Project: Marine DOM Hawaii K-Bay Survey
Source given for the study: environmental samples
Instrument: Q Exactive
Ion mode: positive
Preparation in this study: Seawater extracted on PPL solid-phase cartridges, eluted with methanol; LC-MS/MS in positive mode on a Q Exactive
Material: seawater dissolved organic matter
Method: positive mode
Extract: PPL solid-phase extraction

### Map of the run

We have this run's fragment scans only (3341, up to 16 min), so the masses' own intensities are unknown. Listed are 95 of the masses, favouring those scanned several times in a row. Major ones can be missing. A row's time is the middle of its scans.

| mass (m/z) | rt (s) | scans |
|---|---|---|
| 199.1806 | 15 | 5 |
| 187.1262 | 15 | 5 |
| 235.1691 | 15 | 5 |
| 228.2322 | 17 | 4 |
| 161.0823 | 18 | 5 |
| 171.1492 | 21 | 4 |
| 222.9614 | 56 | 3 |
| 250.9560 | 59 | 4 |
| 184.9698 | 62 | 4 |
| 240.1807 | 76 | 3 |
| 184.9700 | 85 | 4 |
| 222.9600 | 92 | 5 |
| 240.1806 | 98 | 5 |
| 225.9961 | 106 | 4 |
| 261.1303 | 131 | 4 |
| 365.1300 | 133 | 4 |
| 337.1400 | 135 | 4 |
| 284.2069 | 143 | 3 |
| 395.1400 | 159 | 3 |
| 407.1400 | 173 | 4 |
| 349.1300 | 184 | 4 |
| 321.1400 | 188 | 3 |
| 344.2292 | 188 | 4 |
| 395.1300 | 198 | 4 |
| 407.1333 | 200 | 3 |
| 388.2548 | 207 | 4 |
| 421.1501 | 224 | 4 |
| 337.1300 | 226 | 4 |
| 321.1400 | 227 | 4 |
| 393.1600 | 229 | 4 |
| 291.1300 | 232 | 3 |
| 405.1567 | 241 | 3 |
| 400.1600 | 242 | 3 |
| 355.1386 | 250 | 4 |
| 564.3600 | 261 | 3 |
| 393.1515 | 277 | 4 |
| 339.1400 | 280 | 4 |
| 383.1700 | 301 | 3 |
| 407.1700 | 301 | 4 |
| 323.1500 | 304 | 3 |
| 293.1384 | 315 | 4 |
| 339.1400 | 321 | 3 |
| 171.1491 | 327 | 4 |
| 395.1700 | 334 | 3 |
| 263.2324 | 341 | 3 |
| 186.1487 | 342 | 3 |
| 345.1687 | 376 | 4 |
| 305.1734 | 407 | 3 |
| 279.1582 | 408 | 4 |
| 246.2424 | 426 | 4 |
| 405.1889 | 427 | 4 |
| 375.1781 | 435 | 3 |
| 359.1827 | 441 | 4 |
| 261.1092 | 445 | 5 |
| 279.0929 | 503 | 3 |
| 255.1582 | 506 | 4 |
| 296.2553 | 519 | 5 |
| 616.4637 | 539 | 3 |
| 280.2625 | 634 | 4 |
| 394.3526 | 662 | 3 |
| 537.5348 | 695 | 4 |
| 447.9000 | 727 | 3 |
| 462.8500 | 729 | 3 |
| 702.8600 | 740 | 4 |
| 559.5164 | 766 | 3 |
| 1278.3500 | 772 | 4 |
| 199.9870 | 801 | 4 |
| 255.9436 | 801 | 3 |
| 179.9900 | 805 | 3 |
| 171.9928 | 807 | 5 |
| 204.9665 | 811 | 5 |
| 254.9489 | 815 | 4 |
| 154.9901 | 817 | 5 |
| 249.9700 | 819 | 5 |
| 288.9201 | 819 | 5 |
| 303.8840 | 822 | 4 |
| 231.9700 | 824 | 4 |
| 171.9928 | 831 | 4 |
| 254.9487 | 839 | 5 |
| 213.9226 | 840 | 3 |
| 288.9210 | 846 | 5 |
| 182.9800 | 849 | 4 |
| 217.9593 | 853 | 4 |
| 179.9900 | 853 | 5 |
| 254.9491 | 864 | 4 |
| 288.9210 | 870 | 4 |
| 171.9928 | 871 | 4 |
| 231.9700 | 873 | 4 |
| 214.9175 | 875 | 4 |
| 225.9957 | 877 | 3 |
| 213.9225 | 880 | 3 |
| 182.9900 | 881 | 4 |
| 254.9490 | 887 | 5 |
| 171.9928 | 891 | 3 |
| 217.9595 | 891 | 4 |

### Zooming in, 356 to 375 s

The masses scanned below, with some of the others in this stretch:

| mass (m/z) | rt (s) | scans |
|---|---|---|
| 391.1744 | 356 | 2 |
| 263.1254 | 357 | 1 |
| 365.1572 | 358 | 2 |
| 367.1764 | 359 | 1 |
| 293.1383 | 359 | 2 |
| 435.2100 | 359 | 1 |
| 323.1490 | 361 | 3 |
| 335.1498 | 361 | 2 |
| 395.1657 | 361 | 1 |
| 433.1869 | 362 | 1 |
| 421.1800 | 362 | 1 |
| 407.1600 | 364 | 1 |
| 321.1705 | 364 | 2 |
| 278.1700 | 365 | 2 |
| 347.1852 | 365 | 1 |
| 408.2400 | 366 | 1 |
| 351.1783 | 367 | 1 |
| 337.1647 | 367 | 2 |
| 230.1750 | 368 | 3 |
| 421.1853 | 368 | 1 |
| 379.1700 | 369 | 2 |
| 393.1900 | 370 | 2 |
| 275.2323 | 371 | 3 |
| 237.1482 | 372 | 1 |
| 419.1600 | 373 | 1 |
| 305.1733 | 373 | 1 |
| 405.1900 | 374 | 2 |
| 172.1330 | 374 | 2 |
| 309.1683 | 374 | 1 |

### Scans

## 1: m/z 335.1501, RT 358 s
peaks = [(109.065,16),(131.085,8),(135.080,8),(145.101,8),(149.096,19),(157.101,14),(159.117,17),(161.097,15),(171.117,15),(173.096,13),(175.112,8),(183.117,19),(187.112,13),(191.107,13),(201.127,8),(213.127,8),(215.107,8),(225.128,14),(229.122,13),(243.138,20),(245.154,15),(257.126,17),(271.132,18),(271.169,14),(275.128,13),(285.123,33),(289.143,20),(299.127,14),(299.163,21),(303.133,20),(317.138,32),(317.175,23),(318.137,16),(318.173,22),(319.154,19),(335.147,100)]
Ion formula probably C18H23O6+. This scan alone may not settle the call.
Peaks: 335.147: C18H23O6+ (precursor); 317.138: C18H21O5+ (loss of H2O); 299.127: C18H19O4+ (loss of 2 H2O); 289.143: C17H21O4+ (loss of CH2O2); 275.128: C16H19O4+ (loss of C2H4O2); 271.132: C17H19O3+ (loss of CH2O2 + H2O); 245.154: C16H21O2+ (loss of C2H2O4); 243.138: C16H19O2+ (loss of C2H4O4); 229.122: C15H17O2+ (loss of C3H6O4); 225.128: C16H17O+ (loss of C2H6O5); 215.107: C14H15O2+ (loss of C4H8O4); 213.127: C15H17O+ (loss of C3H6O5); 201.127: C14H17O+ (loss of C4H6O5); 191.107: C12H15O2+ (loss of C6H8O4); 187.112: C13H15O+ (loss of C5H8O5); 183.117: C14H15+ (loss of C4H8O6); 175.112: C12H15O+ (loss of C6H8O5); 173.096: C12H13O+ (loss of C6H10O5); 171.117: C13H15+ (loss of C5H8O6); 161.097: C11H13O+ (loss of C7H10O5); 159.117: C12H15+ (loss of C6H8O6); 157.101: C12H13+ (loss of C6H10O6); 149.096: C10H13O+ (loss of C8H10O5); 145.101: C11H13+ (loss of C7H10O6); 135.080: C9H11O+; 131.085: C10H11+; 109.065: C7H9O+

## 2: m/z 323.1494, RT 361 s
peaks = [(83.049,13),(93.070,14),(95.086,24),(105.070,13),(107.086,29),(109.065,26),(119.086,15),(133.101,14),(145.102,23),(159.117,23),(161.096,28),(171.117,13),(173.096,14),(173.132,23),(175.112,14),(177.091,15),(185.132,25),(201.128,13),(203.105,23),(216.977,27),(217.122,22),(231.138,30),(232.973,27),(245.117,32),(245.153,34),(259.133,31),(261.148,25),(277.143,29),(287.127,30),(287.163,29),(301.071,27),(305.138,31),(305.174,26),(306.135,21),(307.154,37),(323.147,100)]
C17H23O6+; most likely C17H22O6 as [M+H]+. No structure assigned.
Peaks: 323.147: C17H23O6+ (precursor); 305.138: C17H21O5+ (loss of H2O); 287.127: C17H19O4+ (loss of 2 H2O); 277.143: C16H21O4+ (loss of CH2O2); 261.148: C16H21O3+ (loss of CH2O3); 259.133: C16H19O3+ (loss of CH2O2 + H2O); 245.153: C16H21O2+ (loss of CH2O4); 245.117: C15H17O3+ (loss of C2H6O3); 231.138: C15H19O2+ (loss of C2H4O4); 217.122: C14H17O2+ (loss of C3H6O4); 203.105: C13H15O2+ (loss of C4H8O4); 201.128: C14H17O+ (loss of C3H6O5); 185.132: C14H17+ (loss of C3H6O6); 177.091: C11H13O2+ (loss of C6H10O4); 175.112: C12H15O+ (loss of C5H8O5); 173.132: C13H17+ (loss of C4H6O6); 173.096: C12H13O+ (loss of C5H10O5); 171.117: C13H15+ (loss of C4H8O6); 161.096: C11H13O+ (loss of C6H10O5); 159.117: C12H15+ (loss of C5H8O6); 145.102: C11H13+ (loss of C6H10O6); 133.101: C10H13+ (loss of C7H10O6); 119.086: C9H11+; 109.065: C7H9O+; 107.086: C8H11+; 105.070: C8H9+; 95.086: C7H11+; 93.070: C7H9+; 83.049: C5H7O+

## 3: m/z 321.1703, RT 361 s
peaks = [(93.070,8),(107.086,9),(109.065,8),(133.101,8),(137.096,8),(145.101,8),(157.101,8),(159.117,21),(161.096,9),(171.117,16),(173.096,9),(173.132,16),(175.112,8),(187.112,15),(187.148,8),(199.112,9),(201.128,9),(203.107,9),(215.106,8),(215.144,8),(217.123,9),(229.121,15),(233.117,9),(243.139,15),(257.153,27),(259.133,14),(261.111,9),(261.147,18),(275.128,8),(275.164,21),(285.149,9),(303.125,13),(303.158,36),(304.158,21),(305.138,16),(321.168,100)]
Ion formula C18H25O5+; adduct and structure open.
Peaks: 321.168: C18H25O5+ (precursor); 305.138: C17H21O5+ (loss of CH4); 303.158: C18H23O4+ (loss of H2O); 285.149: C18H21O3+ (loss of 2 H2O); 275.164: C17H23O3+ (loss of CH2O2); 275.128: C16H19O4+ (loss of C2H6O); 261.147: C16H21O3+ (loss of C2H4O2); 261.111: C15H17O4+ (loss of C3H8O); 259.133: C16H19O3+ (loss of C2H6O2); 257.153: C17H21O2+ (loss of CH2O2 + H2O); 243.139: C16H19O2+ (loss of C2H6O3); 233.117: C14H17O3+ (loss of C4H8O2); 229.121: C15H17O2+ (loss of C3H8O3); 217.123: C14H17O2+ (loss of C4H8O3); 215.144: C15H19O+ (loss of C3H6O4); 215.106: C14H15O2+ (loss of C4H10O3); 203.107: C13H15O2+ (loss of C5H10O3); 201.128: C14H17O+ (loss of C4H8O4); 199.112: C14H15O+ (loss of C4H10O4); 187.148: C14H19+ (loss of C4H6O5); 187.112: C13H15O+ (loss of C5H10O4); 175.112: C12H15O+ (loss of C6H10O4); 173.132: C13H17+ (loss of C5H8O5); 173.096: C12H13O+ (loss of C6H12O4); 171.117: C13H15+ (loss of C5H10O5); 161.096: C11H13O+ (loss of C7H12O4); 159.117: C12H15+ (loss of C6H10O5); 157.101: C12H13+ (loss of C6H12O5); 145.101: C11H13+ (loss of C7H12O5); 137.096: C9H13O+ (loss of C9H12O4); 133.101: C10H13+ (loss of C8H12O5); 109.065: C7H9O+; 107.086: C8H11+; 93.070: C7H9+

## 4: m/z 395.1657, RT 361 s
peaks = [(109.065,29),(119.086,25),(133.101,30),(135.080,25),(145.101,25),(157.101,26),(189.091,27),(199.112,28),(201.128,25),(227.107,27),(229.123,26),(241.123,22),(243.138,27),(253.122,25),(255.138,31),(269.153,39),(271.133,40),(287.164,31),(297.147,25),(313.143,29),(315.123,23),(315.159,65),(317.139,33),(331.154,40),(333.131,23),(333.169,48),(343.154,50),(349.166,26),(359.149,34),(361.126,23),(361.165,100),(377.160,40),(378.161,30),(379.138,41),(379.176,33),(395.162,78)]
Low-mass fragments fit 157.101 C12H13+, 145.101 C11H13+, 133.101 C10H13+, 119.086 C9H11+. No formula scored well. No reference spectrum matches.

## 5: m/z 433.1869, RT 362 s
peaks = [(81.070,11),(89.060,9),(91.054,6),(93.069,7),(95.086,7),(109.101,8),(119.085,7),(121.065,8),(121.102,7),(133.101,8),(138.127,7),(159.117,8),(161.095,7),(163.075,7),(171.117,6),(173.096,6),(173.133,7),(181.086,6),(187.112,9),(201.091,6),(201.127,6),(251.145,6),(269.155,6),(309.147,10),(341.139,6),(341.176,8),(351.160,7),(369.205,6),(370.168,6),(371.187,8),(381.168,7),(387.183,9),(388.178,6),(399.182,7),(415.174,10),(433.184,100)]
Ion formula probably C23H29O8+.
Peaks: 433.184: C23H29O8+ (precursor); 415.174: C23H27O7+ (loss of H2O); 371.187: C22H27O5+ (loss of CH2O3); 351.160: C22H23O4+; 341.176: C21H25O4+ (loss of C2H4O4); 341.139: C20H21O5+ (loss of C3H8O3); 309.147: C20H21O3+ (loss of C3H8O5); 269.155: C18H21O2+ (loss of C5H8O6); 251.145: C18H19O+ (loss of C5H10O7); 201.127: C14H17O+; 201.091: C13H13O2+; 187.112: C13H15O+; 181.086: C10H13O3+; 173.133: C13H17+; 173.096: C12H13O+; 171.117: C13H15+; 163.075: C10H11O2+; 161.095: C11H13O+; 159.117: C12H15+; 133.101: C10H13+; 121.102: C9H13+; 121.065: C8H9O+; 119.085: C9H11+; 109.101: C8H13+; 95.086: C7H11+; 93.069: C7H9+; 91.054: C7H7+; 89.060: C4H9O2+; 81.070: C6H9+

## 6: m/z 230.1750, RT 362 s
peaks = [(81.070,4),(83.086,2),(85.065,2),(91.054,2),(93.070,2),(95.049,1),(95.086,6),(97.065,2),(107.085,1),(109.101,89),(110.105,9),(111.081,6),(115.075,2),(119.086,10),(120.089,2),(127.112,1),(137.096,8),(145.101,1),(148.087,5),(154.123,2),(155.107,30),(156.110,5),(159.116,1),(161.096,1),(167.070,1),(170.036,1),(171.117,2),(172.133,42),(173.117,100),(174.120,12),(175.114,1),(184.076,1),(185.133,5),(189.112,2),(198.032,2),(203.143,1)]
Ion formula C12H24NO3+; adduct and structure open.
Peaks: 173.117: C9H17O3+ (loss of C3H7N); 172.133: C9H18NO2+ (loss of C3H6O); 155.107: C9H15O2+ (loss of C3H9NO); 137.096: C9H13O+; 119.086: C9H11+; 111.081: C7H11O+ (loss of C5H13NO2); 109.101: C8H13+ (loss of C4H11NO3); 95.086: C7H11+ (loss of C5H13NO3); 81.070: C6H9+ (loss of C6H15NO3)

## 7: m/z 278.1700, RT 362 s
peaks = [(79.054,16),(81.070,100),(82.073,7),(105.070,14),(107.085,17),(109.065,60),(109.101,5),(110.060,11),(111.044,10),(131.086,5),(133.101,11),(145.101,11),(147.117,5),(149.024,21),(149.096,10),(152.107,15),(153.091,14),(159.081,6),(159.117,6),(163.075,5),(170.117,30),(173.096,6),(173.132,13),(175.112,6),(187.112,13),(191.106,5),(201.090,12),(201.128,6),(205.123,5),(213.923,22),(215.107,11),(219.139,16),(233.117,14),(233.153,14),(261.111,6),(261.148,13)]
Low-mass fragments fit 173.132 C13H17+, 159.117 C12H15+, 147.117 C11H15+, 145.101 C11H13+, 133.101 C10H13+, 131.086 C10H11+, 107.085 C8H11+, 105.070 C8H9+, 81.070 C6H9+, 79.054 C6H7+. Candidate ion formulas, none certain: C11H24N3O5+ 0.08. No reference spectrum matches.

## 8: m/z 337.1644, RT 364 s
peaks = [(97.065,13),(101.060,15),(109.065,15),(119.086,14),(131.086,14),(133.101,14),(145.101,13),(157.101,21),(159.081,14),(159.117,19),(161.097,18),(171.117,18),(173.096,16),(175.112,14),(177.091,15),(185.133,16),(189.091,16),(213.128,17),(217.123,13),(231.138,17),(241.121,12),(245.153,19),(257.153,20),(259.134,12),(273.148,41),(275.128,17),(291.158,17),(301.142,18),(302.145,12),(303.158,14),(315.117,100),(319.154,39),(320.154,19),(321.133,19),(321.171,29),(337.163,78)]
C18H25O6+; most likely C18H24O6 as [M+H]+. No structure assigned.
Candidates for C18H24O6 [M+H]+, with the chance of each: Dihydrotetrodecamycin, CC1OC(=O)C2=C1OC1C(O)C3(O)CCCCC3C(C)(C2=O)C1C, p=0.04; CC(O)C1OC(=O)CC2C3(C)CCCC4(C)C(=O)OC(C43)C3OC132 (in silico), p=0.03; CCCC1C2=C(CCC3=C(CC1CC)C(=O)OC3O)C(O)OC2=O, p=0.03; not listed, p=0.90
Peaks: 337.163: C18H25O6+ (precursor); 321.133: C17H21O6+ (loss of CH4); 319.154: C18H23O5+ (loss of H2O); 301.142: C18H21O4+ (loss of 2 H2O); 291.158: C17H23O4+ (loss of CH2O2); 275.128: C16H19O4+ (loss of C2H6O2); 273.148: C17H21O3+ (loss of CH2O2 + H2O); 259.134: C16H19O3+ (loss of C2H6O3); 257.153: C17H21O2+ (loss of CH4O4); 245.153: C16H21O2+ (loss of C2H4O4); 241.121: C16H17O2+; 231.138: C15H19O2+ (loss of C3H6O4); 217.123: C14H17O2+ (loss of C4H8O4); 213.128: C15H17O+ (loss of C3H8O5); 189.091: C12H13O2+ (loss of C6H12O4); 185.133: C14H17+ (loss of C4H8O6); 177.091: C11H13O2+ (loss of C7H12O4); 175.112: C12H15O+ (loss of C6H10O5); 173.096: C12H13O+ (loss of C6H12O5); 171.117: C13H15+ (loss of C5H10O6); 161.097: C11H13O+ (loss of C7H12O5); 159.117: C12H15+ (loss of C6H10O6); 159.081: C11H11O+ (loss of C7H14O5); 157.101: C12H13+ (loss of C6H12O6); 145.101: C11H13+ (loss of C7H12O6); 133.101: C10H13+; 131.086: C10H11+; 119.086: C9H11+; 109.065: C7H9O+; 101.060: C5H9O2+; 97.065: C6H9O+

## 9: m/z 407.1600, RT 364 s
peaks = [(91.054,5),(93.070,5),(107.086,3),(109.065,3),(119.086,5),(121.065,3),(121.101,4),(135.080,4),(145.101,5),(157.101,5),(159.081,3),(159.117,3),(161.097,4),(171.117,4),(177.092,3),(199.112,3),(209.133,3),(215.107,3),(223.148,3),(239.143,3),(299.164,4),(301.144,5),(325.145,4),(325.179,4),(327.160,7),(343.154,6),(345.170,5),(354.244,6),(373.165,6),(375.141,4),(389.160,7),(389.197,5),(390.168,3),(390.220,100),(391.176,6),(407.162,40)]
Ion formula probably C22H28ClO5+. This scan alone may not settle the call. Some main peaks are unassigned, so the spectrum may be mixed.

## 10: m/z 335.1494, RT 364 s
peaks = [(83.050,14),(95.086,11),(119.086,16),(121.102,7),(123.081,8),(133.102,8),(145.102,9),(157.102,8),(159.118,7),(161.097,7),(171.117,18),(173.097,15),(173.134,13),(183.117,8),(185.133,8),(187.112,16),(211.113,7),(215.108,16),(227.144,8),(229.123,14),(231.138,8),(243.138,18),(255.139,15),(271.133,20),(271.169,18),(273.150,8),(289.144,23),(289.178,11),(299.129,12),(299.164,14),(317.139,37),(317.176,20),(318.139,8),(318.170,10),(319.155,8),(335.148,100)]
Ion formula C18H23O6+; adduct and structure open.
Peaks: 335.148: C18H23O6+ (precursor); 317.139: C18H21O5+ (loss of H2O); 299.129: C18H19O4+ (loss of 2 H2O); 289.144: C17H21O4+ (loss of CH2O2); 273.150: C17H21O3+ (loss of CH2O3); 271.133: C17H19O3+ (loss of CH2O2 + H2O); 255.139: C17H19O2+ (loss of CH4O4); 243.138: C16H19O2+ (loss of C2H4O4); 231.138: C15H19O2+ (loss of C3H4O4); 229.123: C15H17O2+ (loss of C3H6O4); 227.144: C16H19O+ (loss of C2H4O5); 215.108: C14H15O2+ (loss of C4H8O4); 211.113: C15H15O+ (loss of C3H8O5); 187.112: C13H15O+ (loss of C5H8O5); 185.133: C14H17+ (loss of C4H6O6); 183.117: C14H15+ (loss of C4H8O6); 173.134: C13H17+ (loss of C5H6O6); 173.097: C12H13O+ (loss of C6H10O5); 171.117: C13H15+ (loss of C5H8O6); 161.097: C11H13O+ (loss of C7H10O5); 159.118: C12H15+ (loss of C6H8O6); 157.102: C12H13+ (loss of C6H10O6); 145.102: C11H13+ (loss of C7H10O6); 133.102: C10H13+; 123.081: C8H11O+; 121.102: C9H13+; 119.086: C9H11+; 95.086: C7H11+; 83.050: C5H7O+

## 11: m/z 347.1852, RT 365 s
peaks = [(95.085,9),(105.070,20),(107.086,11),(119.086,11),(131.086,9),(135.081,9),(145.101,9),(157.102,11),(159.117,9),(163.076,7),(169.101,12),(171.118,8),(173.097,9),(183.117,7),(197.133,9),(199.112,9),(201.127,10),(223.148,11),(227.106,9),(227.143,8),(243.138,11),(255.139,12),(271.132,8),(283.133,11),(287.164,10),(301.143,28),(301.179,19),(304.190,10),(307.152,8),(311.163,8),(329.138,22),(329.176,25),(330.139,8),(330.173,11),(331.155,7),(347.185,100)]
Ion formula C20H27O5+; adduct and structure open.
Peaks: 347.185: C20H27O5+ (precursor); 331.155: C19H23O5+ (loss of CH4); 329.176: C20H25O4+ (loss of H2O); 311.163: C20H23O3+ (loss of 2 H2O); 301.179: C19H25O3+ (loss of CH2O2); 301.143: C18H21O4+ (loss of C2H6O); 287.164: C18H23O3+ (loss of C2H4O2); 283.133: C18H19O3+; 271.132: C17H19O3+ (loss of C3H8O2); 255.139: C17H19O2+ (loss of C3H8O3); 243.138: C16H19O2+ (loss of C4H8O3); 227.143: C16H19O+ (loss of C4H8O4); 227.106: C15H15O2+ (loss of C5H12O3); 223.148: C17H19+ (loss of C3H8O5); 201.127: C14H17O+ (loss of C6H10O4); 199.112: C14H15O+ (loss of C6H12O4); 197.133: C15H17+ (loss of C5H10O5); 183.117: C14H15+ (loss of C6H12O5); 173.097: C12H13O+ (loss of C8H14O4); 171.118: C13H15+ (loss of C7H12O5); 169.101: C13H13+ (loss of C7H14O5); 163.076: C10H11O2+ (loss of C10H16O3); 159.117: C12H15+ (loss of C8H12O5); 157.102: C12H13+ (loss of C8H14O5); 145.101: C11H13+; 135.081: C9H11O+; 131.086: C10H11+; 119.086: C9H11+; 107.086: C8H11+; 105.070: C8H9+; 95.085: C7H11+

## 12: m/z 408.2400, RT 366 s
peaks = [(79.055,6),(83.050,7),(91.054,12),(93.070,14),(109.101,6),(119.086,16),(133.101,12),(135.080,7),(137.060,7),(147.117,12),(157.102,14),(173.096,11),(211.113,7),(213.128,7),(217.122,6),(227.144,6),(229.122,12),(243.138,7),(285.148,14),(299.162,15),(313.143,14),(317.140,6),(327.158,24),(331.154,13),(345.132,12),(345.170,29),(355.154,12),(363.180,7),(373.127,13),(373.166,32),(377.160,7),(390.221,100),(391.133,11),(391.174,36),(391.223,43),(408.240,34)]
Low-mass fragments fit 157.102 C12H13+, 147.117 C11H15+, 133.101 C10H13+, 119.086 C9H11+, 109.101 C8H13+, 93.070 C7H9+, 91.054 C7H7+, 83.050 C5H7O+, 79.055 C6H7+. No formula scored well. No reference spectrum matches.

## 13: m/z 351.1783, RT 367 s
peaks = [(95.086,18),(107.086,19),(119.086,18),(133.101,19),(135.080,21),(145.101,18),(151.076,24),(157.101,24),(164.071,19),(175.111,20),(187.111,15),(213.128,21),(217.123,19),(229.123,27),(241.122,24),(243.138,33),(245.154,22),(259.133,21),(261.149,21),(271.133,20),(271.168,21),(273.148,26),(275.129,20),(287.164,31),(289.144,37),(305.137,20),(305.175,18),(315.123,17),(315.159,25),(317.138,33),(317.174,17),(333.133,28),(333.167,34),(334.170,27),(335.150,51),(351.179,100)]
C19H27O6+; most likely C19H26O6 as [M+H]+. No structure assigned.
Peaks: 351.179: C19H27O6+ (precursor); 335.150: C18H23O6+ (loss of CH4); 317.138: C18H21O5+; 315.159: C19H23O4+ (loss of 2 H2O); 305.175: C18H25O4+ (loss of CH2O2); 305.137: C17H21O5+ (loss of C2H6O); 289.144: C17H21O4+ (loss of C2H6O2); 287.164: C18H23O3+ (loss of CH2O2 + H2O); 275.129: C16H19O4+ (loss of C3H8O2); 273.148: C17H21O3+ (loss of C2H6O3); 271.168: C18H23O2+ (loss of CH4O4); 271.133: C17H19O3+; 261.149: C16H21O3+ (loss of C3H6O3); 259.133: C16H19O3+ (loss of C3H8O3); 245.154: C16H21O2+ (loss of C3H6O4); 243.138: C16H19O2+ (loss of C3H8O4); 241.122: C16H17O2+; 229.123: C15H17O2+ (loss of C4H10O4); 217.123: C14H17O2+ (loss of C5H10O4); 213.128: C15H17O+ (loss of C4H10O5); 187.111: C13H15O+ (loss of C6H12O5); 175.111: C12H15O+ (loss of C7H12O5); 157.101: C12H13+ (loss of C7H14O6); 151.076: C9H11O2+; 145.101: C11H13+; 135.080: C9H11O+; 133.101: C10H13+; 119.086: C9H11+; 107.086: C8H11+; 95.086: C7H11+

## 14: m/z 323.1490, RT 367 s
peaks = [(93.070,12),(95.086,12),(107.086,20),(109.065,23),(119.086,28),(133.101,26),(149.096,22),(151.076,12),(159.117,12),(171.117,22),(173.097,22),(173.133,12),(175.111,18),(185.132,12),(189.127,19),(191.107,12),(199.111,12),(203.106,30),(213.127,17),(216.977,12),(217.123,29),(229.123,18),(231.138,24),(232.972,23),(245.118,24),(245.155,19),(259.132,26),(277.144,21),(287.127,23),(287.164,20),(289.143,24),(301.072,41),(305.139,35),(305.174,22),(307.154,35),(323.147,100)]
C17H23O6+; most likely C17H22O6 as [M+H]+. No structure assigned.
Peaks: 323.147: C17H23O6+ (precursor); 305.139: C17H21O5+ (loss of H2O); 287.127: C17H19O4+ (loss of 2 H2O); 277.144: C16H21O4+ (loss of CH2O2); 259.132: C16H19O3+ (loss of CH2O2 + H2O); 245.155: C16H21O2+ (loss of CH2O4); 245.118: C15H17O3+ (loss of C2H6O3); 231.138: C15H19O2+ (loss of C2H4O4); 229.123: C15H17O2+ (loss of C2H6O4); 217.123: C14H17O2+ (loss of C3H6O4); 213.127: C15H17O+ (loss of C2H6O5); 203.106: C13H15O2+ (loss of C4H8O4); 199.111: C14H15O+ (loss of C3H8O5); 191.107: C12H15O2+ (loss of C5H8O4); 189.127: C13H17O+ (loss of C4H6O5); 185.132: C14H17+ (loss of C3H6O6); 175.111: C12H15O+ (loss of C5H8O5); 173.133: C13H17+ (loss of C4H6O6); 173.097: C12H13O+ (loss of C5H10O5); 171.117: C13H15+ (loss of C4H8O6); 159.117: C12H15+ (loss of C5H8O6); 151.076: C9H11O2+ (loss of C8H12O4); 149.096: C10H13O+ (loss of C7H10O5); 133.101: C10H13+ (loss of C7H10O6); 119.086: C9H11+; 109.065: C7H9O+; 107.086: C8H11+; 95.086: C7H11+; 93.070: C7H9+

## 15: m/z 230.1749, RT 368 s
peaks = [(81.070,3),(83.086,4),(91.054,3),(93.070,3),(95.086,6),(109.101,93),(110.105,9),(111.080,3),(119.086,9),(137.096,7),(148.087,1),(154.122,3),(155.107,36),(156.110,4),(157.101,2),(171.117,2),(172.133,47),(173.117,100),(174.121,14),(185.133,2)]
Ion formula C12H24NO3+; adduct and structure open.
Peaks: 173.117: C9H17O3+ (loss of C3H7N); 172.133: C9H18NO2+ (loss of C3H6O); 155.107: C9H15O2+ (loss of C3H9NO); 137.096: C9H13O+; 119.086: C9H11+; 109.101: C8H13+ (loss of C4H11NO3); 95.086: C7H11+ (loss of C5H13NO3)

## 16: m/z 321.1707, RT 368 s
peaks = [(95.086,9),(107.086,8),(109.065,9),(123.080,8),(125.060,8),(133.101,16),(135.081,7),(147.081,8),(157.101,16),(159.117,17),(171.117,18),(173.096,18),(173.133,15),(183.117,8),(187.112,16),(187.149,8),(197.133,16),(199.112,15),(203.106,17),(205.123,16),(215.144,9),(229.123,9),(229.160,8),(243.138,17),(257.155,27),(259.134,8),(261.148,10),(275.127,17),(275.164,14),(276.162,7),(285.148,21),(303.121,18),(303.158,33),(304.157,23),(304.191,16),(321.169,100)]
C18H25O5+; most likely C18H24O5 as [M+H]+. No structure assigned.
Peaks: 321.169: C18H25O5+ (precursor); 303.158: C18H23O4+ (loss of H2O); 285.148: C18H21O3+ (loss of 2 H2O); 275.164: C17H23O3+ (loss of CH2O2); 275.127: C16H19O4+ (loss of C2H6O); 261.148: C16H21O3+ (loss of C2H4O2); 259.134: C16H19O3+ (loss of C2H6O2); 257.155: C17H21O2+ (loss of CH2O2 + H2O); 243.138: C16H19O2+ (loss of C2H6O3); 229.160: C16H21O+ (loss of C2H4O4); 229.123: C15H17O2+ (loss of C3H8O3); 215.144: C15H19O+ (loss of C3H6O4); 205.123: C13H17O2+ (loss of C5H8O3); 203.106: C13H15O2+ (loss of C5H10O3); 199.112: C14H15O+ (loss of C4H10O4); 197.133: C15H17+ (loss of C3H8O5); 187.149: C14H19+ (loss of C4H6O5); 187.112: C13H15O+ (loss of C5H10O4); 183.117: C14H15+ (loss of C4H10O5); 173.133: C13H17+ (loss of C5H8O5); 173.096: C12H13O+ (loss of C6H12O4); 171.117: C13H15+ (loss of C5H10O5); 159.117: C12H15+ (loss of C6H10O5); 157.101: C12H13+ (loss of C6H12O5); 147.081: C10H11O+ (loss of C8H14O4); 135.081: C9H11O+ (loss of C9H14O4); 133.101: C10H13+ (loss of C8H12O5); 125.060: C7H9O2+ (loss of C11H16O3); 123.080: C8H11O+ (loss of C10H14O4); 109.065: C7H9O+; 107.086: C8H11+; 95.086: C7H11+

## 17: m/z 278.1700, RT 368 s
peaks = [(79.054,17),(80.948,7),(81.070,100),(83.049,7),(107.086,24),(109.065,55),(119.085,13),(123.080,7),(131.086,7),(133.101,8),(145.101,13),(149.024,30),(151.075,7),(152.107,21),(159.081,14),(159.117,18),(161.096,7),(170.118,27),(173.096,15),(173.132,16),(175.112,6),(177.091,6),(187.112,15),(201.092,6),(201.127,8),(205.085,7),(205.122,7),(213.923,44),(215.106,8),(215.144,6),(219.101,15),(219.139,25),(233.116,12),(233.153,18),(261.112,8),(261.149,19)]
Low-mass fragments fit 173.132 C13H17+, 159.117 C12H15+, 145.101 C11H13+, 133.101 C10H13+, 131.086 C10H11+, 119.085 C9H11+, 107.086 C8H11+, 81.070 C6H9+, 79.054 C6H7+. No formula scored well. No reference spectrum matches.

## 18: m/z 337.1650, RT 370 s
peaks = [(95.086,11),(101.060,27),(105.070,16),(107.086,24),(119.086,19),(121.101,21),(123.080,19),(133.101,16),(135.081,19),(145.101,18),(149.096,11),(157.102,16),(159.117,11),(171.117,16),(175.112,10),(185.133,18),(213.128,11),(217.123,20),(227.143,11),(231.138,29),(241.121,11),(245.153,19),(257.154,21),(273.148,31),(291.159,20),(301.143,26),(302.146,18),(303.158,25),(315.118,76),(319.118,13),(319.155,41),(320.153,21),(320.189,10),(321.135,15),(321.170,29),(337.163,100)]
C18H25O6+; most likely C18H24O6 as [M+H]+. No structure assigned.
Candidates for C18H24O6 [M+H]+, with the chance of each: Dihydrotetrodecamycin, CC1OC(=O)C2=C1OC1C(O)C3(O)CCCCC3C(C)(C2=O)C1C, p=0.04; CC(O)C1OC(=O)CC2C3(C)CCCC4(C)C(=O)OC(C43)C3OC132 (in silico), p=0.03; CCCC1C2=C(CCC3=C(CC1CC)C(=O)OC3O)C(O)OC2=O, p=0.03; not listed, p=0.90
Peaks: 337.163: C18H25O6+ (precursor); 321.135: C17H21O6+ (loss of CH4); 319.155: C18H23O5+ (loss of H2O); 301.143: C18H21O4+ (loss of 2 H2O); 291.159: C17H23O4+ (loss of CH2O2); 273.148: C17H21O3+ (loss of CH2O2 + H2O); 257.154: C17H21O2+ (loss of CH4O4); 245.153: C16H21O2+ (loss of C2H4O4); 241.121: C16H17O2+; 231.138: C15H19O2+ (loss of C3H6O4); 227.143: C16H19O+ (loss of C2H6O5); 217.123: C14H17O2+ (loss of C4H8O4); 213.128: C15H17O+ (loss of C3H8O5); 185.133: C14H17+ (loss of C4H8O6); 175.112: C12H15O+ (loss of C6H10O5); 171.117: C13H15+ (loss of C5H10O6); 159.117: C12H15+ (loss of C6H10O6); 157.102: C12H13+ (loss of C6H12O6); 149.096: C10H13O+ (loss of C8H12O5); 145.101: C11H13+ (loss of C7H12O6); 135.081: C9H11O+; 133.101: C10H13+; 123.080: C8H11O+; 121.101: C9H13+; 119.086: C9H11+; 107.086: C8H11+; 105.070: C8H9+; 101.060: C5H9O2+; 95.086: C7H11+

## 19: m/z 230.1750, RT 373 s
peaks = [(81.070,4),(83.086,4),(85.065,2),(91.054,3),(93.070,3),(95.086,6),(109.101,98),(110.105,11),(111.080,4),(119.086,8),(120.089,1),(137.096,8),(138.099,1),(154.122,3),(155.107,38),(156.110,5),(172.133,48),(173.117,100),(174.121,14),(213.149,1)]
Ion formula C12H24NO3+; adduct and structure open.
Peaks: 173.117: C9H17O3+ (loss of C3H7N); 172.133: C9H18NO2+ (loss of C3H6O); 155.107: C9H15O2+ (loss of C3H9NO); 137.096: C9H13O+; 119.086: C9H11+; 111.080: C7H11O+ (loss of C5H13NO2); 109.101: C8H13+ (loss of C4H11NO3); 95.086: C7H11+ (loss of C5H13NO3)

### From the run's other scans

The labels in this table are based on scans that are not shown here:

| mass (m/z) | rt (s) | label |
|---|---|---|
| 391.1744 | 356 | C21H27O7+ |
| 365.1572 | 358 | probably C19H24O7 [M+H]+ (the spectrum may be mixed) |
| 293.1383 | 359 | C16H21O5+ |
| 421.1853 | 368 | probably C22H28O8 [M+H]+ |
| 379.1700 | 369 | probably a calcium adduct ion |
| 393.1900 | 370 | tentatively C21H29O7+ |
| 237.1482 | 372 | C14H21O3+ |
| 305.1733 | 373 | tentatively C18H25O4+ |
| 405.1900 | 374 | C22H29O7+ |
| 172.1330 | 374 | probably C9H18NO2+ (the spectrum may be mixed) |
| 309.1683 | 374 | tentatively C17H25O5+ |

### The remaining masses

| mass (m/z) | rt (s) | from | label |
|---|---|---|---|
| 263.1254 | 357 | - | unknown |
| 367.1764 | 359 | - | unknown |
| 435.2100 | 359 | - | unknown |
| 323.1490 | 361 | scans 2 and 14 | probably C17H22O6 [M+H]+ |
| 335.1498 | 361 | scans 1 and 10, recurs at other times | tentatively C18H23O6+ (perhaps background, or a peak's tail) |
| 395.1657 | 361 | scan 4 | unknown |
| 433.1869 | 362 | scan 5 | tentatively C23H29O8+ |
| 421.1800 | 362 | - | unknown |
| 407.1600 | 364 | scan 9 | tentatively C22H28ClO5+ (the spectrum may be mixed) |
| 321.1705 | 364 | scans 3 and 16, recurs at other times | probably C18H24O5 [M+H]+ (perhaps background, or a peak's tail) |
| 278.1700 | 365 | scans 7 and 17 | unknown |
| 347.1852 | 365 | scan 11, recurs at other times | C20H27O5+ (perhaps background, or a peak's tail) |
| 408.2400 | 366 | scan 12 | unknown |
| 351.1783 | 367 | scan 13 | probably C19H26O6 [M+H]+ |
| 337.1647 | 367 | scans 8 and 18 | probably C18H24O6 [M+H]+ |
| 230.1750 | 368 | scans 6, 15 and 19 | C12H24NO3+ |
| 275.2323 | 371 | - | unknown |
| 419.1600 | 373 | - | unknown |